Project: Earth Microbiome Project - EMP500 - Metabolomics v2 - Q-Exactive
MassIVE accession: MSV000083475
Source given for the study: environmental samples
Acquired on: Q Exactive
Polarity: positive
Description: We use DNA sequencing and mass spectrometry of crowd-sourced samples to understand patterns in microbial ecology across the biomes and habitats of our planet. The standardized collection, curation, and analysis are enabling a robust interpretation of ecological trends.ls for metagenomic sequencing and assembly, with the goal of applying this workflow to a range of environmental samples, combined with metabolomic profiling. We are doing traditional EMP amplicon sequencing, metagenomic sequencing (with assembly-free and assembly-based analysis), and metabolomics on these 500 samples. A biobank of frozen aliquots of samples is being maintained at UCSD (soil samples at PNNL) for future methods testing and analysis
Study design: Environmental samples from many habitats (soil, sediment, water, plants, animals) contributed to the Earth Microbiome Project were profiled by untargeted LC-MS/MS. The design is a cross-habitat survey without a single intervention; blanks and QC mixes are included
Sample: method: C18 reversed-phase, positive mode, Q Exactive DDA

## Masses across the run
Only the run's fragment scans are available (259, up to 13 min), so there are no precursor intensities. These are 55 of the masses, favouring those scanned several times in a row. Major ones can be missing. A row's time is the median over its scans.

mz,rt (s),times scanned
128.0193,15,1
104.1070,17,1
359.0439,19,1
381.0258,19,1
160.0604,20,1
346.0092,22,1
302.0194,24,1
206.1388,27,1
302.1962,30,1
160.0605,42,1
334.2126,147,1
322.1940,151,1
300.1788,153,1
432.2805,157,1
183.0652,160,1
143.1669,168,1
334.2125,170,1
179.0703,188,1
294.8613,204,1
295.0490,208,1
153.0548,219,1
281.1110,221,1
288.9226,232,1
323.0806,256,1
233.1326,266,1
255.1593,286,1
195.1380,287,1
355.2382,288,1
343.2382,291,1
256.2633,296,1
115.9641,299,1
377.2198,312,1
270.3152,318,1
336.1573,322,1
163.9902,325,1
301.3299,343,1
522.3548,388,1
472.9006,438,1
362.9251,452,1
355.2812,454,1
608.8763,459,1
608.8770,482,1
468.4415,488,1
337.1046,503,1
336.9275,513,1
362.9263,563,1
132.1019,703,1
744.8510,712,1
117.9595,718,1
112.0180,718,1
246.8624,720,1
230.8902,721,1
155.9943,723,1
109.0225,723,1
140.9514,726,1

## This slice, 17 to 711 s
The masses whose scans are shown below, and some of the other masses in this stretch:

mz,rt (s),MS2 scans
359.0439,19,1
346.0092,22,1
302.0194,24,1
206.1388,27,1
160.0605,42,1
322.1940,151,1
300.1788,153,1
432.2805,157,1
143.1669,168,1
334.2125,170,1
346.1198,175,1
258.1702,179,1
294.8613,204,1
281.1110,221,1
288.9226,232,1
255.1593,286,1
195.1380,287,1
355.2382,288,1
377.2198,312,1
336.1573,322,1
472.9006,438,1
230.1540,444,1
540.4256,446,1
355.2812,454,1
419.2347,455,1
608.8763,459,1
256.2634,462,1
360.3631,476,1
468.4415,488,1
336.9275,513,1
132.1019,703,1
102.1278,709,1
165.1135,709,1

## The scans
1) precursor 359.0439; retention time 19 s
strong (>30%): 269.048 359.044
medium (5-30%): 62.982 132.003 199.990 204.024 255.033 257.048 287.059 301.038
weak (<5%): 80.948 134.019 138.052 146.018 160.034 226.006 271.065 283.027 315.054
Ranked ion formulas (unconfirmed): C14H15O9S+, score 0.10. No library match.

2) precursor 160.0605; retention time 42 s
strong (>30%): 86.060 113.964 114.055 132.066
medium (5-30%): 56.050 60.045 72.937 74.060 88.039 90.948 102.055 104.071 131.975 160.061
Ion formula C6H10NO4+; adduct and structure open. Estimated probability 1.00. Class: Carboxylic acids and derivatives.
Fragment ions: m/z 160.061 C6H10NO4+ precursor | m/z 132.066 C5H10NO3+ loss of CO | m/z 114.055 C5H8NO2+ loss of CH2O2 | m/z 104.071 C4H10NO2+ loss of C2O2 | m/z 102.055 C4H8NO2+ loss of C2H2O2 | m/z 88.039 C3H6NO2+ loss of C3H4O2 | m/z 86.060 C4H8NO+ loss of C2H2O3 | m/z 74.060 C3H8NO+ loss of C3H2O3 | m/z 60.045 C2H6NO+ | m/z 56.050 C3H6N+

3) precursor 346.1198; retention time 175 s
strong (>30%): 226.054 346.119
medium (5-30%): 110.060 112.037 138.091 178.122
Ion formula probably C15H21N3NaO3S+. Estimated probability 0.62.
Fragment ions: m/z 346.119 C15H21N3NaO3S+ precursor | m/z 226.054 C10H12NO3S+ | m/z 178.122 C11H16NO+ | m/z 138.091 C8H12NO+ | m/z 112.037 C3H7NNaO2+ | m/z 110.060 C6H8NO+

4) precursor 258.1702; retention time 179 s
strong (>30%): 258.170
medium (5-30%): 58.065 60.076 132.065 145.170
Ion formula probably C13H24NO4+. This ion alone may not settle the call. Estimated probability 0.74.

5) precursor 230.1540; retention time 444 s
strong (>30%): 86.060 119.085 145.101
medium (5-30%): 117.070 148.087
Ion formula C15H20NO+; adduct and structure open. Estimated probability 0.99.
Fragment ions: m/z 145.101 C11H13+ loss of C4H7NO | m/z 119.085 C9H11+ | m/z 117.070 C9H9+ | m/z 86.060 C4H8NO+

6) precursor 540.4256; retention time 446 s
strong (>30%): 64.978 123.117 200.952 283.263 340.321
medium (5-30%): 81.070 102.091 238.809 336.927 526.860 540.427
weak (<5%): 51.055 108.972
C31H58NO6+; most likely C31H57NO6 as [M+H]+. No structure assigned. Estimated probability 0.92. Class: Fatty Acyls.
Possible structures for C31H57NO6 [M+H]+ (probability): CCCCCCCCCCCCCCCC(=O)OCCN1C(C)(C)CC(OC(=O)CCC(=O)O)CC1(C)C (in silico), p=23% | not listed, p=77%
Fragment ions: m/z 540.427 C31H58NO6+ precursor | m/z 340.321 C21H42NO2+ | m/z 283.263 C18H35O2+ | m/z 123.117 C9H15+ | m/z 102.091 C5H12NO+ | m/z 81.070 C6H9+

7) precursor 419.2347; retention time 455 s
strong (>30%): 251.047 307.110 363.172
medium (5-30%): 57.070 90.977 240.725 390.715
Ion formula C24H36O4P+; adduct and structure open. Estimated probability 0.99. Class: Organic phosphoric acids and derivatives. May be an in-source fragment.
Fragment ions: m/z 363.172 C20H28O4P+ loss of C4H8 | m/z 307.110 C16H20O4P+ | m/z 251.047 C12H12O4P+ | m/z 57.070 C4H9+

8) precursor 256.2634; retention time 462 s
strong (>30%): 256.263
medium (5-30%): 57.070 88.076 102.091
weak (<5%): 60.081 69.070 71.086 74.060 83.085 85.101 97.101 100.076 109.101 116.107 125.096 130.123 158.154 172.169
[M+H]+ of Palmitamide (C16H33NO); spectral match. CCCCCCCCCCCCCCCC(N)=O Lipid shorthand: FA 16:0 amide. Chain isomers are possible. Compound class: Lipids and lipid-like molecules > Fatty Acyls.
Fragment ions: m/z 256.263 C16H34NO+ precursor | m/z 172.169 C10H22NO+ loss of C6H12 | m/z 158.154 C9H20NO+ loss of C7H14 | m/z 130.123 C7H16NO+ | m/z 116.107 C6H14NO+ | m/z 109.101 C8H13+ | m/z 102.091 C5H12NO+ | m/z 100.076 C5H10NO+ | m/z 97.101 C7H13+ | m/z 88.076 C4H10NO+ | m/z 85.101 C6H13+ | m/z 83.085 C6H11+ | m/z 74.060 C3H8NO+ | m/z 71.086 C5H11+ | m/z 69.070 C5H9+ | m/z 57.070 C4H9+

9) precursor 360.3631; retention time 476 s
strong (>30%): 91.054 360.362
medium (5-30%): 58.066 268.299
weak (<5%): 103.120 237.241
[M]+ of C25H46N: Cetalkonium, CCCCCCCCCCCCCCCC[N+](C)(C)Cc1ccccc1, or an isomer much like it. Estimated probability 0.97. Class: Benzene and substituted derivatives.
Fragment ions: m/z 360.362 C25H46N+ precursor | m/z 268.299 C18H38N+ loss of C7H8 | m/z 91.054 C7H7+ | m/z 58.066 C3H8N+

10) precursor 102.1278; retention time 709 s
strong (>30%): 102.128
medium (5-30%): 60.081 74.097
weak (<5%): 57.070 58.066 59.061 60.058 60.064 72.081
Ion formula C6H16N+; adduct and structure open. Estimated probability 1.00. Class: Organonitrogen compounds.
Fragment ions: m/z 102.128 C6H16N+ precursor | m/z 74.097 C4H12N+ loss of C2H4 | m/z 72.081 C4H10N+ loss of C2H6 | m/z 60.081 C3H10N+ loss of C3H6 | m/z 58.066 C3H8N+ loss of C3H8 | m/z 57.070 C4H9+ loss of C2H7N

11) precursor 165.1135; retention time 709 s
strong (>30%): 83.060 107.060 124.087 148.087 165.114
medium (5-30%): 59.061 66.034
Ion formula C8H13N4+; adduct and structure open. Estimated probability 1.00.
Fragment ions: m/z 165.114 C8H13N4+ precursor | m/z 148.087 C8H10N3+ loss of NH3 | m/z 124.087 C6H10N3+ loss of C2H3N | m/z 107.060 C6H7N2+ loss of C2H6N2 | m/z 83.060 C4H7N2+ loss of C4H6N2 | m/z 66.034 C4H4N+ loss of C4H9N3 | m/z 59.061 C2H7N2+

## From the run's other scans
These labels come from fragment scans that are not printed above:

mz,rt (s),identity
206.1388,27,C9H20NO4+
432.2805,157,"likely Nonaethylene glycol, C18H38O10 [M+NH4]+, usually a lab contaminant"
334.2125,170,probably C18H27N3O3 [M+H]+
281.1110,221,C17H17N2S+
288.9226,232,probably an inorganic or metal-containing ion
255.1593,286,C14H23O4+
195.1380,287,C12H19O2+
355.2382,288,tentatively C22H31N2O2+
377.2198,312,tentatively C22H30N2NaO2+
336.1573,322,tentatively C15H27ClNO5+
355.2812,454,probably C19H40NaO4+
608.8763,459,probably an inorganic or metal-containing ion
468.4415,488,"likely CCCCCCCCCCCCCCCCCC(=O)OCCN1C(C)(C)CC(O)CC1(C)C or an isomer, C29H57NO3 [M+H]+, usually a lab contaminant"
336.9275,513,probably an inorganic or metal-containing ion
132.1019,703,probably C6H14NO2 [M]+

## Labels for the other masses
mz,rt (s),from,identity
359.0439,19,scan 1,unknown
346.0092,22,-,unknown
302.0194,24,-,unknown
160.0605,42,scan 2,C6H10NO4+
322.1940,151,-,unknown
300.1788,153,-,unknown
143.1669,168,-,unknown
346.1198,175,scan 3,tentatively C15H21N3NaO3S+
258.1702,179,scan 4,tentatively C13H24NO4+
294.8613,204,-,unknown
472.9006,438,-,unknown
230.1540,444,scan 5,C15H20NO+
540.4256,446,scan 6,probably C31H57NO6 [M+H]+
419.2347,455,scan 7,C24H36O4P+
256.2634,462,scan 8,"putatively Palmitamide or an isomer, C16H33NO [M+H]+, usually a lab contaminant"
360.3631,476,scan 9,"Cetalkonium or an isomer, C25H46N [M]+, usually a lab contaminant"
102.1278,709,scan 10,C6H16N+
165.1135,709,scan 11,C8H13N4+